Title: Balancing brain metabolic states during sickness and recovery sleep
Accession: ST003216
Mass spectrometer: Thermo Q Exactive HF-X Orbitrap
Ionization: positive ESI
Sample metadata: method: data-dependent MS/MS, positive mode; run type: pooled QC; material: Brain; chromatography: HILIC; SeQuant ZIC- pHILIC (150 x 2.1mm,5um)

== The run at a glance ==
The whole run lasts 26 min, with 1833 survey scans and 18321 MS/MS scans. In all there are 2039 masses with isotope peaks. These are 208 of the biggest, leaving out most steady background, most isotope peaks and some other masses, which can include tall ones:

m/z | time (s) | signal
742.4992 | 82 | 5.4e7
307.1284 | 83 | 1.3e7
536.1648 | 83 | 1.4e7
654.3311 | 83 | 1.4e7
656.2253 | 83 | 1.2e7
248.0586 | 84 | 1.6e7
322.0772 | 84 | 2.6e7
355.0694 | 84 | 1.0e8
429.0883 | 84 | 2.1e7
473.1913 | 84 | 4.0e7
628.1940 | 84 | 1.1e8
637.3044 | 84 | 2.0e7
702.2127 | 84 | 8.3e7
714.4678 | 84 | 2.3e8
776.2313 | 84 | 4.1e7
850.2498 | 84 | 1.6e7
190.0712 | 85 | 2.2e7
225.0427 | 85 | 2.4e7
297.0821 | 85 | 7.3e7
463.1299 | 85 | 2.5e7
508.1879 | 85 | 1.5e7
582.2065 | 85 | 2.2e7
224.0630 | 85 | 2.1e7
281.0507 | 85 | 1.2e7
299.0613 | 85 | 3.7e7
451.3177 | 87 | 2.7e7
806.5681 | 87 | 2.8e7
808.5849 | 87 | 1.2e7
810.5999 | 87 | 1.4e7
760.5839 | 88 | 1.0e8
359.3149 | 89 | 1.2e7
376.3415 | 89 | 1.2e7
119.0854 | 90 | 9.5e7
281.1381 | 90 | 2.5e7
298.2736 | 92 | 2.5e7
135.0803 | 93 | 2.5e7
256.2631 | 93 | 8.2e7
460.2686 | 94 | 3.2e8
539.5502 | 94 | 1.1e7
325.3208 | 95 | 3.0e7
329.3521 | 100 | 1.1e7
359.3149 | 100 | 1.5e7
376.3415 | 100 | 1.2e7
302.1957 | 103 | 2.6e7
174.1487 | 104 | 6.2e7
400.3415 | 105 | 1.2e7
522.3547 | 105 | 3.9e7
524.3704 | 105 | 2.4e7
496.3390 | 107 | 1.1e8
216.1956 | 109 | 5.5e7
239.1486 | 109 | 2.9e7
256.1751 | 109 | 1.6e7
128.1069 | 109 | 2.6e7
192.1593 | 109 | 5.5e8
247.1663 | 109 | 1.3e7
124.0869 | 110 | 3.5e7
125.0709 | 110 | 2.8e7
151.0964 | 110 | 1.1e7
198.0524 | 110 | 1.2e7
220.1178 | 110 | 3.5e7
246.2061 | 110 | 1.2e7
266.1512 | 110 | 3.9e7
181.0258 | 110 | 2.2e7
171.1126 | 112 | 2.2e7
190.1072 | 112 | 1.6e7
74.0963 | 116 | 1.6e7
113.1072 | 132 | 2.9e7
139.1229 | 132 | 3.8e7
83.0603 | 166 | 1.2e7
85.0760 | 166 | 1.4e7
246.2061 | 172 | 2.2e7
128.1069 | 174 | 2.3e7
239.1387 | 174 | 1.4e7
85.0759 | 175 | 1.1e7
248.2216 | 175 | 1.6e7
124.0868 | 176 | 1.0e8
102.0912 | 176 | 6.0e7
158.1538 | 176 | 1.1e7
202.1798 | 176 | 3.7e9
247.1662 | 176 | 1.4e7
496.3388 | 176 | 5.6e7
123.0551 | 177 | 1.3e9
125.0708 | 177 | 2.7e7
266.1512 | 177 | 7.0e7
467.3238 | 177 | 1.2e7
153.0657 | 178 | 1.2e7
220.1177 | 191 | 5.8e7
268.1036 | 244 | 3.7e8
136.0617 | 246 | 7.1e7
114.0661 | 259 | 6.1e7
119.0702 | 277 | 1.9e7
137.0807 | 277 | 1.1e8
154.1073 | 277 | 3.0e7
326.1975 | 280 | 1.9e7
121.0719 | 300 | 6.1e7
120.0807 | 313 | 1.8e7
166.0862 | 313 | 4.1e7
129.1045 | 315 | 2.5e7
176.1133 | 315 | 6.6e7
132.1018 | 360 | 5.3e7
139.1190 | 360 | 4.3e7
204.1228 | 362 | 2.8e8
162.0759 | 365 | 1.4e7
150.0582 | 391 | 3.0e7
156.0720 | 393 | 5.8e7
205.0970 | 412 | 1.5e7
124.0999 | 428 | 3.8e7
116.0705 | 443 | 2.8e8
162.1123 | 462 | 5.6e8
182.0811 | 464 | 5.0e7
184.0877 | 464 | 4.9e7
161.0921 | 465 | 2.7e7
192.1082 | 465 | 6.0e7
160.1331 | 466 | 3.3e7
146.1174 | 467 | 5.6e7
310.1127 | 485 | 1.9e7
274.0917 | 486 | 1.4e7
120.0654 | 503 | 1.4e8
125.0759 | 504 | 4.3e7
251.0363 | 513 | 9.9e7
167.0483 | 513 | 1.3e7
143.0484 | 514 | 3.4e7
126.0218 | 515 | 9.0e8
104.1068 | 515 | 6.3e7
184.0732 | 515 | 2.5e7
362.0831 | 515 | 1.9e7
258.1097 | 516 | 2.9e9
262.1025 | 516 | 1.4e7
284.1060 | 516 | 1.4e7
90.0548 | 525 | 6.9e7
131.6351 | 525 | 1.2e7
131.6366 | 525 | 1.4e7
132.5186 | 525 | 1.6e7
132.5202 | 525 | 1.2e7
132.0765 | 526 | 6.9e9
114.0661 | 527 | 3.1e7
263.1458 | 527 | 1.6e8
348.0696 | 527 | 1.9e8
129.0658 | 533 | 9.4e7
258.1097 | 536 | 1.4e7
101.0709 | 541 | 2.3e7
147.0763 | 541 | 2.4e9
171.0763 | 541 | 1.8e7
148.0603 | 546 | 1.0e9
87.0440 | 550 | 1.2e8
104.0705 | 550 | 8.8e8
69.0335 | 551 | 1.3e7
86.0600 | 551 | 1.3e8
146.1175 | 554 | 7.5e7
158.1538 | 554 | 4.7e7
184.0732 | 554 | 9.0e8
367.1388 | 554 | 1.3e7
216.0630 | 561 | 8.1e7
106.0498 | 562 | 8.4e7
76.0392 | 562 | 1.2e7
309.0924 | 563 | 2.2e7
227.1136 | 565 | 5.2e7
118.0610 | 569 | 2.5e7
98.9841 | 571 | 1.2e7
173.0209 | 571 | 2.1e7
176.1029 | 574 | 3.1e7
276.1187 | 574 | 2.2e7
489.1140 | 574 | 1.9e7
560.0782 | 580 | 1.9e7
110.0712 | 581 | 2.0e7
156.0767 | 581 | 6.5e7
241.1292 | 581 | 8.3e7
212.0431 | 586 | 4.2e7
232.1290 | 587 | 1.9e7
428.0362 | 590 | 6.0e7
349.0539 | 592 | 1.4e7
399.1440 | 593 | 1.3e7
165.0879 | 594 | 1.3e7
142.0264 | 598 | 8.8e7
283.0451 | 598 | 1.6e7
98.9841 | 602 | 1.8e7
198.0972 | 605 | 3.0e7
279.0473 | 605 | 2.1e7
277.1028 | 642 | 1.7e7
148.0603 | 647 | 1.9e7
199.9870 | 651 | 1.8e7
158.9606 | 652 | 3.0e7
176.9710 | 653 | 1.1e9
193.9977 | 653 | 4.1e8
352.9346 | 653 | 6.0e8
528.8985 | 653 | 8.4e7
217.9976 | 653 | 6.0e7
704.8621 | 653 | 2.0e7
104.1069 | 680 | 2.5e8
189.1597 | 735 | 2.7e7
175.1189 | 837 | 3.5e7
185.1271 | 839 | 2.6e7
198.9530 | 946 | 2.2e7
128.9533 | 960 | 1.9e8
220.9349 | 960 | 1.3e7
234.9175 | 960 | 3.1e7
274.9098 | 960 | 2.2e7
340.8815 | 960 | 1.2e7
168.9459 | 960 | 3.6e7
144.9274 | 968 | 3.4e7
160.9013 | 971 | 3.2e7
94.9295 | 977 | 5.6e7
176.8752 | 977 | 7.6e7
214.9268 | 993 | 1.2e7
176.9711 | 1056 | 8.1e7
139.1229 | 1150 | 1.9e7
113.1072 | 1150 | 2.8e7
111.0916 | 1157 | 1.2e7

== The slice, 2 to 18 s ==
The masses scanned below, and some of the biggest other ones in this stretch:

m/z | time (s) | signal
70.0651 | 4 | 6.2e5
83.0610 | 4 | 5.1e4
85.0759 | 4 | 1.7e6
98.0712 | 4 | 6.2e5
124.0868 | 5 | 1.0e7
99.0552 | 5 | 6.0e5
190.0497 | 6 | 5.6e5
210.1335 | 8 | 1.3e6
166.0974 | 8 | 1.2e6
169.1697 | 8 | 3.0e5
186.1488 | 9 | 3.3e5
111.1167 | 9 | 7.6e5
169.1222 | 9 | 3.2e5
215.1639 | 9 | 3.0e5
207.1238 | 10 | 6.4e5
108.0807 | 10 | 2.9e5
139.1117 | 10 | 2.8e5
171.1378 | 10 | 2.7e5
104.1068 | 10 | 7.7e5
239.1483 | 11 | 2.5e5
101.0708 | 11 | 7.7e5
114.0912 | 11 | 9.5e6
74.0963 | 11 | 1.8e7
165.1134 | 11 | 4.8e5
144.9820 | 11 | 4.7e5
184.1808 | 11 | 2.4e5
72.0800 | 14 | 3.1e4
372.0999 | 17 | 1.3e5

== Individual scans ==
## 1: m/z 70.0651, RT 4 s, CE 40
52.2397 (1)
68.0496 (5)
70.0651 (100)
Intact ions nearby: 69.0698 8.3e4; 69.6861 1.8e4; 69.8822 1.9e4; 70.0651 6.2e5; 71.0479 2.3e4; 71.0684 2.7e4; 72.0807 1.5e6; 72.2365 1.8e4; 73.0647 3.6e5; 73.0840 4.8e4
Composition C4H8N+; not identified further. This scan alone may not settle the call.

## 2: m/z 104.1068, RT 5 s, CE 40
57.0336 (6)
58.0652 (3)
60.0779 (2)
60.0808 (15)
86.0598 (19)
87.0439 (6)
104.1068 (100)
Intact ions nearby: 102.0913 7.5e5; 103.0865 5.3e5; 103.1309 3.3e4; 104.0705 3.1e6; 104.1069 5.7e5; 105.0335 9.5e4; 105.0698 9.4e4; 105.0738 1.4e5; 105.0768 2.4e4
Composition C5H14NO+; not identified further. Possibly formed in the source. The spectrum may be mixed.

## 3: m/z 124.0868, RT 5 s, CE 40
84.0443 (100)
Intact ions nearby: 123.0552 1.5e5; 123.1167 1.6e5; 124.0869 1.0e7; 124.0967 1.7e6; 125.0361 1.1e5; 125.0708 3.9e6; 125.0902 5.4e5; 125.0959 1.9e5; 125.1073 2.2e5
Ion formula probably C6H10N3+. Some main peaks are unassigned, so the spectrum may be mixed.

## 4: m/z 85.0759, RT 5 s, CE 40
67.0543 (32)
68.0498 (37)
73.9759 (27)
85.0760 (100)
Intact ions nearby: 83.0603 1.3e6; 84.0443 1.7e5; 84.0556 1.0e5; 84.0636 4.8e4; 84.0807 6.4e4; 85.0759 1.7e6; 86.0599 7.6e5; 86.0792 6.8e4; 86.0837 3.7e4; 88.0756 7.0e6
C4H9N2+; most likely C4H8N2 as [M+H]+. No structure assigned.

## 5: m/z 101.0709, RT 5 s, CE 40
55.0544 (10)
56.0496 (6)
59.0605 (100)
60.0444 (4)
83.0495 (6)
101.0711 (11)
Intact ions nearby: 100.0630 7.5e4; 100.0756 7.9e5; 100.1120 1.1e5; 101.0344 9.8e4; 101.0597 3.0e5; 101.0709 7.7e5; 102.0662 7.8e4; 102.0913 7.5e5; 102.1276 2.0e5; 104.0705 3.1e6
C4H9N2O+; most likely C4H8N2O as [M+H]+. No structure assigned. Estimated probability 0.89.
Fragment ions:
- m/z 56.0496 C3H6N+ (loss of CH3NO)
- m/z 59.0605 C2H7N2+ (loss of C2H2O)
- m/z 60.0444 C2H6NO+ (loss of C2H3N)
- m/z 101.0711 C4H9N2O+ (precursor)

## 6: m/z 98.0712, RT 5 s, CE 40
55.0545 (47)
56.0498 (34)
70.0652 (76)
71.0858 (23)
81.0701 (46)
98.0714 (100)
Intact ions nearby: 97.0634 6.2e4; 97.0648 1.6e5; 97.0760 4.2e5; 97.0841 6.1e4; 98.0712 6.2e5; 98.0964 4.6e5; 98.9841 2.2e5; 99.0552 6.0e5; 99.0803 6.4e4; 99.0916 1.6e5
C4H8N3+; most likely C4H7N3 as [M+H]+. No structure assigned.

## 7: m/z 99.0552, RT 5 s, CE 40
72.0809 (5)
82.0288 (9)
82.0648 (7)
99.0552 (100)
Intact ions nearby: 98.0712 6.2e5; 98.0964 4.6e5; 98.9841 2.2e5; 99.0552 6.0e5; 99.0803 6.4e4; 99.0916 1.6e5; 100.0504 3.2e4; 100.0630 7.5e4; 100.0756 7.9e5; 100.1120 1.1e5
C4H7N2O+; most likely C4H6N2O as [M+H]+. No structure assigned.

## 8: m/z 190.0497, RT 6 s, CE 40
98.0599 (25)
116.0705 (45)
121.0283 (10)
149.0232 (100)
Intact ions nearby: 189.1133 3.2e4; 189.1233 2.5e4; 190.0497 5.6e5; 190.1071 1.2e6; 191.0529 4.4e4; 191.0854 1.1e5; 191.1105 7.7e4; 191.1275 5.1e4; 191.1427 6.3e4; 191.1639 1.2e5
Ion formula probably C10H8NO3+. Estimated probability 0.86. The spectrum may be mixed.
Fragment ions:
- m/z 121.0283 C7H5O2+ (loss of C3H3NO)
- m/z 149.0232 C8H5O3+ (loss of C2H3N)

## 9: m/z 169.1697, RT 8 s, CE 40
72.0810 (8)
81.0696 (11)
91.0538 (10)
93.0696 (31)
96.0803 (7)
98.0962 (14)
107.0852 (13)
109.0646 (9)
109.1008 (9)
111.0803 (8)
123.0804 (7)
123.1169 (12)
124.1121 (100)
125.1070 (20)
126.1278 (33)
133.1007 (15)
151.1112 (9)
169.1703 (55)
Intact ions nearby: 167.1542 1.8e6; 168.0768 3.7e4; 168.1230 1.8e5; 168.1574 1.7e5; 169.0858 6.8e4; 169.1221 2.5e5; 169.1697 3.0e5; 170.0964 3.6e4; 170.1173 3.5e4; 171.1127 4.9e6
C10H21N2+; most likely C10H20N2 as [M+H]+. No structure assigned. Estimated probability 0.81. The spectrum may be mixed.
Fragment ions:
- m/z 72.0810 C4H10N+ (loss of C6H11N)
- m/z 81.0696 C6H9+ (loss of C4H12N2)
- m/z 91.0538 C7H7+
- m/z 96.0803 C6H10N+ (loss of C4H11N)
- m/z 98.0962 C6H12N+ (loss of C4H9N)
- m/z 109.1008 C8H13+ (loss of C2H8N2)
- m/z 123.1169 C9H15+ (loss of CH6N2)
- m/z 124.1121 C8H14N+ (loss of C2H7N)
- m/z 125.1070 C7H13N2+ (loss of C3H8)
- m/z 126.1278 C8H16N+ (loss of C2H5N)
- m/z 169.1703 C10H21N2+ (precursor)

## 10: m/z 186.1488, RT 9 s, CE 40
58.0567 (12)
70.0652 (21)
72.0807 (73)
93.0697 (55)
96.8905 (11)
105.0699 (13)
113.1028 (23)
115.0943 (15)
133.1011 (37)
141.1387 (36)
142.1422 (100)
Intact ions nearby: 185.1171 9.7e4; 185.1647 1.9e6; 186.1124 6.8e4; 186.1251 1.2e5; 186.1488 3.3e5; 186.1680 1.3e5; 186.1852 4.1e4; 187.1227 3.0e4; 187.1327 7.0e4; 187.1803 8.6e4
Ion formula probably C10H20NO2+. Estimated probability 0.87. The spectrum may be mixed.
Fragment ions:
- m/z 70.0652 C4H8N+
- m/z 72.0807 C4H10N+
- m/z 93.0697 C7H9+
- m/z 105.0699 C8H9+
- m/z 133.1011 C10H13+ (loss of 2 H2O + NH3)

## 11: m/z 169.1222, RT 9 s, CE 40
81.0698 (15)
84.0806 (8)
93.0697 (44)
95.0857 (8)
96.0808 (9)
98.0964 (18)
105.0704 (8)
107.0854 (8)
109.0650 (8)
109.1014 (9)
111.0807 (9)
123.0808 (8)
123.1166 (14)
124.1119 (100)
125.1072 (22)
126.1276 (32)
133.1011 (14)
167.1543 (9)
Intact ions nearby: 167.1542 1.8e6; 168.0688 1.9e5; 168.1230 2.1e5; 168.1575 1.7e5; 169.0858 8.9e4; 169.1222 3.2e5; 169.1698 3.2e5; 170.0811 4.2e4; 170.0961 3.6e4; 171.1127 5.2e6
C10H17O2+; most likely C10H16O2 as [M+H]+. No structure assigned. Some main peaks are unassigned, so the spectrum may be mixed. The spectrum may be mixed.

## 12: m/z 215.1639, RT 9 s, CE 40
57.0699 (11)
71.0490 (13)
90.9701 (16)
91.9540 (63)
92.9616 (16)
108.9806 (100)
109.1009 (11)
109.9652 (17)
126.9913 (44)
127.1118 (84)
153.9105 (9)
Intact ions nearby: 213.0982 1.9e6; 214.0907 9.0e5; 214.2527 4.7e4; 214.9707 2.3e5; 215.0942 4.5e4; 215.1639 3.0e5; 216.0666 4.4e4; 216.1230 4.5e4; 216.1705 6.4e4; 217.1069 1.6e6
Ion formula probably C12H23O3+. Some main peaks are unassigned, so the spectrum may be mixed. The spectrum may be mixed.

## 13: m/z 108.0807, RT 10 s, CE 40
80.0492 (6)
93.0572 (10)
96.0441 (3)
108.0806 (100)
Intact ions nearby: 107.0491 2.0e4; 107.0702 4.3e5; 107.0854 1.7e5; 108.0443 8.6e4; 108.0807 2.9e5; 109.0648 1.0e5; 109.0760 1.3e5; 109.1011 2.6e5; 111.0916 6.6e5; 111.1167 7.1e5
C7H10N+; most likely C7H9N as [M+H]+. No structure assigned. Estimated probability 0.87.
Fragment ions:
- m/z 80.0492 C5H6N+ (loss of C2H4)
- m/z 93.0572 C6H7N+•
- m/z 108.0806 C7H10N+ (precursor)
Chance of each structure for C7H9N [M+H]+:
- 3-ethylpyridine, CCc1cccnc1 (0.17)
- 2-ethylpyridine, CCc1ccccn1 (0.10)
- 4-Methylaniline, Cc1ccc(N)cc1 (0.05)
- 4-ethylpyridine, CCc1ccncc1 (0.04)
- o-Toluidine, Cc1ccccc1N (0.03)
- something else (0.61)

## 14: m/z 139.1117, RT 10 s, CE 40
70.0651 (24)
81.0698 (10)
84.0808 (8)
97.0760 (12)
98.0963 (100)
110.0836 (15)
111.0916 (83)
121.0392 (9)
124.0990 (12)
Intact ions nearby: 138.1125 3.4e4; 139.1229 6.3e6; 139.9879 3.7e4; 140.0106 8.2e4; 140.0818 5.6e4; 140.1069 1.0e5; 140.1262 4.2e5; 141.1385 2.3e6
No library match. No confident formula. Small ions: 111.0916 C6H11N2+, 98.0963 C6H12N+, 97.0760 C5H9N2+, 84.0808 C5H10N+, 81.0698 C6H9+, 70.0651 C4H8N+. The spectrum may be mixed.

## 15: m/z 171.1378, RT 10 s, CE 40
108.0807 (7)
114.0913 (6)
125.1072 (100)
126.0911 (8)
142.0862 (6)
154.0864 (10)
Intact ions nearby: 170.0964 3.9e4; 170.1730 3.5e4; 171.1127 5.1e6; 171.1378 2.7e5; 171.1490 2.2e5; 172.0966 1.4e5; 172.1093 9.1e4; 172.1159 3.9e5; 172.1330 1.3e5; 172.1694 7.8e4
Ion formula probably C10H19O2+. The spectrum may be mixed.

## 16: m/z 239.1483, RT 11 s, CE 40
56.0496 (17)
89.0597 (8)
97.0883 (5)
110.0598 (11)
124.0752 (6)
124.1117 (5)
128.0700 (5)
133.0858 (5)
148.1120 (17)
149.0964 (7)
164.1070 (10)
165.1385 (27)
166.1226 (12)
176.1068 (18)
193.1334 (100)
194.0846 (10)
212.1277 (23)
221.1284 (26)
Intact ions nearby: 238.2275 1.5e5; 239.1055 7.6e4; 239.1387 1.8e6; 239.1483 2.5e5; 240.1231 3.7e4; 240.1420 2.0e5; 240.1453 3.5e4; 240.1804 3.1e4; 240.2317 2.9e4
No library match. No confident formula. Small ions: 166.1226 C10H16NO+, 165.1385 C10H17N2+, 164.1070 C10H14NO+, 149.0964 C10H13O+, 124.1117 C8H14N+, 124.0752 C7H10NO+, 110.0598 C6H8NO+, 89.0597 C4H9O2+, 56.0496 C3H6N+. The spectrum may be mixed.

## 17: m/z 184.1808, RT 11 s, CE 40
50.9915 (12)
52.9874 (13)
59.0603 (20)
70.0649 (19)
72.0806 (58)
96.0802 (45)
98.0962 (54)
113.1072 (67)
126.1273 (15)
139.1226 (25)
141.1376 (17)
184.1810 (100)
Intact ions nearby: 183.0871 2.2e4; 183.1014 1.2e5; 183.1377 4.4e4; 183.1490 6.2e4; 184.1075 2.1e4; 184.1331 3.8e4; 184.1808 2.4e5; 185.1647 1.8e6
Composition C10H22N3+; not identified further. Estimated probability 0.99.
Fragment ions:
- m/z 59.0603 C2H7N2+
- m/z 70.0649 C4H8N+
- m/z 72.0806 C4H10N+
- m/z 96.0802 C6H10N+ (loss of C4H12N2)
- m/z 98.0962 C6H12N+ (loss of C4H10N2)
- m/z 113.1072 C6H13N2+ (loss of C4H9N)
- m/z 126.1273 C8H16N+ (loss of C2H6N2)
- m/z 139.1226 C8H15N2+ (loss of C2H7N)
- m/z 141.1376 C8H17N2+ (loss of C2H5N)
- m/z 184.1810 C10H22N3+ (precursor)
Chance of each structure for C10H21N3 [M+H]+:
- N'-(3,4,5,6-tetrahydro-2H-azepin-7-yl)butane-1,4-diamine, NCCCCNC1=NCCCCC1 (0.11)
- something else (0.89)

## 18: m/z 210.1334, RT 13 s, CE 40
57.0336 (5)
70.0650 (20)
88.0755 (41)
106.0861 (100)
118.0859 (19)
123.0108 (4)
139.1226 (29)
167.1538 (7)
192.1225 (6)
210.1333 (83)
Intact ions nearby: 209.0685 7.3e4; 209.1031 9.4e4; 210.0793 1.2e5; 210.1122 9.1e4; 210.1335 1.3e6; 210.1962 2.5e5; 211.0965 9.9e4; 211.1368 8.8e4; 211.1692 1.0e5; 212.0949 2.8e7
Composition C8H20NO5+; not identified further. Estimated probability 1.00. Likely class: Organonitrogen compounds.
Fragment ions:
- m/z 57.0336 C3H5O+
- m/z 70.0650 C4H8N+
- m/z 88.0755 C4H10NO+
- m/z 106.0861 C4H12NO2+
- m/z 118.0859 C5H12NO2+ (loss of C3H8O3)
- m/z 192.1225 C8H18NO4+ (loss of H2O)
- m/z 210.1333 C8H20NO5+ (precursor)

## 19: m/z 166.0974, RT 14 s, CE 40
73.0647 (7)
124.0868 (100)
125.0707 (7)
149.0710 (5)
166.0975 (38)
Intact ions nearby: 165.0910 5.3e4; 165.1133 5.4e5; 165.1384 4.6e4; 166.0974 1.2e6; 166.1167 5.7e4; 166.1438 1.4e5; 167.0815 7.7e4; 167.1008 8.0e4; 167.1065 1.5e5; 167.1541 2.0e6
Composition C8H12N3O+; not identified further. Estimated probability 0.99.
Fragment ions:
- m/z 73.0647 C4H9O+ (loss of C4H3N3)
- m/z 124.0868 C6H10N3+ (loss of C2H2O)
- m/z 125.0707 C6H9N2O+ (loss of C2H3N)
- m/z 149.0710 C8H9N2O+ (loss of NH3)
- m/z 166.0975 C8H12N3O+ (precursor)

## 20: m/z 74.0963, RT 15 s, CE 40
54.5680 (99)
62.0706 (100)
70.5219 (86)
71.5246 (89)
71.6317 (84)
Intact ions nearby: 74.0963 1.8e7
Composition C4H12N+; not identified further. Possibly formed in the source. Some main peaks are unassigned, so the spectrum may be mixed.

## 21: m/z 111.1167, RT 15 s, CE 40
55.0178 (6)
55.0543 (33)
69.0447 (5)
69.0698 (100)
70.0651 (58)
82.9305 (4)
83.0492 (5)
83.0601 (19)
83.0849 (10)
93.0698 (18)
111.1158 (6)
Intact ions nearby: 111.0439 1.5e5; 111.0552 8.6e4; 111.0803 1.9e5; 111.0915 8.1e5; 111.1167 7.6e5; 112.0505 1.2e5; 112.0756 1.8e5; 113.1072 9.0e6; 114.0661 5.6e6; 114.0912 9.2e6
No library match. No confident formula. Losses from the precursor: C3H6 to 69.0698, C4H8 to 55.0543. Small ions: 83.0849 C6H11+, 69.0698 C5H9+, 55.0543 C4H7+. The spectrum may be mixed.

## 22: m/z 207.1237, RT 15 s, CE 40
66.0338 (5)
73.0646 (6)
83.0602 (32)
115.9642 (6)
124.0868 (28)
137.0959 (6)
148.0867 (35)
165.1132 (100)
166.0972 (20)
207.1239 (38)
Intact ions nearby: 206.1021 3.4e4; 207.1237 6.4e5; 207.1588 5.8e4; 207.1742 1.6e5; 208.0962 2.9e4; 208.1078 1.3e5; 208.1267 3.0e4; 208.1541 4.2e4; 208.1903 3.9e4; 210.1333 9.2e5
Composition C10H15N4O+; not identified further. Estimated probability 0.95.
Fragment ions:
- m/z 66.0338 C4H4N+
- m/z 73.0646 C4H9O+
- m/z 83.0602 C4H7N2+
- m/z 124.0868 C6H10N3+ (loss of C4H5NO)
- m/z 148.0867 C8H10N3+ (loss of C2H5NO)
- m/z 165.1132 C8H13N4+ (loss of C2H2O)
- m/z 166.0972 C8H12N3O+ (loss of C2H3N)
- m/z 207.1239 C10H15N4O+ (precursor)

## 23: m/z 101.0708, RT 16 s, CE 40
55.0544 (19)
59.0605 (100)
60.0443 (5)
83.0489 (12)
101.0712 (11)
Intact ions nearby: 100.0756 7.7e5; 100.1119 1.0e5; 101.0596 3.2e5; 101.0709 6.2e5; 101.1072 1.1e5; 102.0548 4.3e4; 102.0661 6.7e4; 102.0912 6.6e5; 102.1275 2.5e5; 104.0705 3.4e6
C4H9N2O+; most likely C4H8N2O as [M+H]+. No structure assigned. Estimated probability 0.97.
Fragment ions:
- m/z 59.0605 C2H7N2+ (loss of C2H2O)
- m/z 60.0443 C2H6NO+ (loss of C2H3N)
- m/z 101.0712 C4H9N2O+ (precursor)

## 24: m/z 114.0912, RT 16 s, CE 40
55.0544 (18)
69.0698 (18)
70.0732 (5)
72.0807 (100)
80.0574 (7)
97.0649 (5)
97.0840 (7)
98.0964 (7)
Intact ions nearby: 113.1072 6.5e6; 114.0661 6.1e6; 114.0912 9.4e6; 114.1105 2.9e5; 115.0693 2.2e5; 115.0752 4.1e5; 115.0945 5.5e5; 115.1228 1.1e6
Composition C6H12NO+; not identified further. Estimated probability 0.99.
Fragment ions:
- m/z 55.0544 C4H7+ (loss of C2H5NO)
- m/z 69.0698 C5H9+ (loss of CH3NO)
- m/z 72.0807 C4H10N+ (loss of C2H2O)
- m/z 97.0649 C6H9O+ (loss of NH3)

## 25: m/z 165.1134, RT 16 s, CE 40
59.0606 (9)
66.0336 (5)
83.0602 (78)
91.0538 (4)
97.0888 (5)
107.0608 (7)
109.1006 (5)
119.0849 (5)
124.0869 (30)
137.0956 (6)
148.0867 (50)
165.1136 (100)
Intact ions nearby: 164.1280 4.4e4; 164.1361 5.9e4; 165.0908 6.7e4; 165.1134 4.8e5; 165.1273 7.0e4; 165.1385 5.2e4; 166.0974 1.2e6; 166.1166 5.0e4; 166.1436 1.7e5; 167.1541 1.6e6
Composition C8H13N4+; not identified further. Estimated probability 1.00.
Fragment ions:
- m/z 59.0606 C2H7N2+
- m/z 66.0336 C4H4N+ (loss of C4H9N3)
- m/z 83.0602 C4H7N2+ (loss of C4H6N2)
- m/z 107.0608 C6H7N2+ (loss of C2H6N2)
- m/z 124.0869 C6H10N3+ (loss of C2H3N)
- m/z 148.0867 C8H10N3+ (loss of NH3)
- m/z 165.1136 C8H13N4+ (precursor)

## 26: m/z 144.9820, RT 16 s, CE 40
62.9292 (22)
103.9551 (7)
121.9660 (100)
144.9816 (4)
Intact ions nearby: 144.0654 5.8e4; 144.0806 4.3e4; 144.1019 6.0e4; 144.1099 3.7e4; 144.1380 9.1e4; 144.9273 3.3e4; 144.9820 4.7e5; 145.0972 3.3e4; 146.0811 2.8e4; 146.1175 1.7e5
Reads as inorganic or metal-containing ion. Estimated probability 0.80.

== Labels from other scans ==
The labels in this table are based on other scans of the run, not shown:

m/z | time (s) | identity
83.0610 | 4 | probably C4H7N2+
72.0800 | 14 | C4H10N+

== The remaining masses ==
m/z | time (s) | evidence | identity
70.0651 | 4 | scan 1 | probably C4H8N+
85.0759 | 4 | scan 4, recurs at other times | probably C4H8N2 [M+H]+ (perhaps background, or a peak's tail)
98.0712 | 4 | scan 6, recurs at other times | probably C4H7N3 [M+H]+ (perhaps background, or a peak's tail)
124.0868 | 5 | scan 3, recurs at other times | tentatively C6H10N3+ (the spectrum may be mixed) (perhaps background, or a peak's tail)
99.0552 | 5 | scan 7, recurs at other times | probably C4H6N2O [M+H]+ (perhaps background, or a peak's tail)
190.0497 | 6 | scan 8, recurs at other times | tentatively C10H8NO3+ (the spectrum may be mixed) (perhaps background, or a peak's tail)
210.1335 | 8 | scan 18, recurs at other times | C8H20NO5+ (perhaps background, or a peak's tail)
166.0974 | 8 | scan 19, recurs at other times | C8H12N3O+ (perhaps background, or a peak's tail)
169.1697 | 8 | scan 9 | probably C10H20N2 [M+H]+ (the spectrum may be mixed)
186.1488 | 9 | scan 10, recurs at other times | tentatively C10H20NO2+ (the spectrum may be mixed) (perhaps background, or a peak's tail)
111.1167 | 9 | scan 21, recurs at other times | unknown (perhaps background, or a peak's tail)
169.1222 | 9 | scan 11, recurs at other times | probably C10H16O2 [M+H]+ (the spectrum may be mixed) (perhaps background, or a peak's tail)
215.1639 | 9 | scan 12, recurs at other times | tentatively C12H23O3+ (the spectrum may be mixed) (perhaps background, or a peak's tail)
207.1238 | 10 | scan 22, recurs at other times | C10H15N4O+ (perhaps background, or a peak's tail)
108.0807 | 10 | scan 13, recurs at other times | probably C7H9N [M+H]+ (perhaps background, or a peak's tail)
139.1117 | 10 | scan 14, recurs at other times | unknown (perhaps background, or a peak's tail)
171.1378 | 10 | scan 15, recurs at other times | tentatively C10H19O2+ (the spectrum may be mixed) (perhaps background, or a peak's tail)
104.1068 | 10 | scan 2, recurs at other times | probably C5H14NO+ (the spectrum may be mixed) (perhaps background, or a peak's tail)
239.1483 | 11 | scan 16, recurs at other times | unknown (perhaps background, or a peak's tail)
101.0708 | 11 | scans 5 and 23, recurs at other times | probably C4H8N2O [M+H]+ (perhaps background, or a peak's tail)
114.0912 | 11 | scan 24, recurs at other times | C6H12NO+ (perhaps background, or a peak's tail)
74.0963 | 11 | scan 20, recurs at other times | probably C4H12N+ (the spectrum may be mixed) (perhaps background, or a peak's tail)
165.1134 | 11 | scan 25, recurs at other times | C8H13N4+ (perhaps background, or a peak's tail)
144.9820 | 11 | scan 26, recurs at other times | probably an inorganic or metal-containing ion (perhaps background, or a peak's tail)
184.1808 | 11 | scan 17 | C10H22N3+
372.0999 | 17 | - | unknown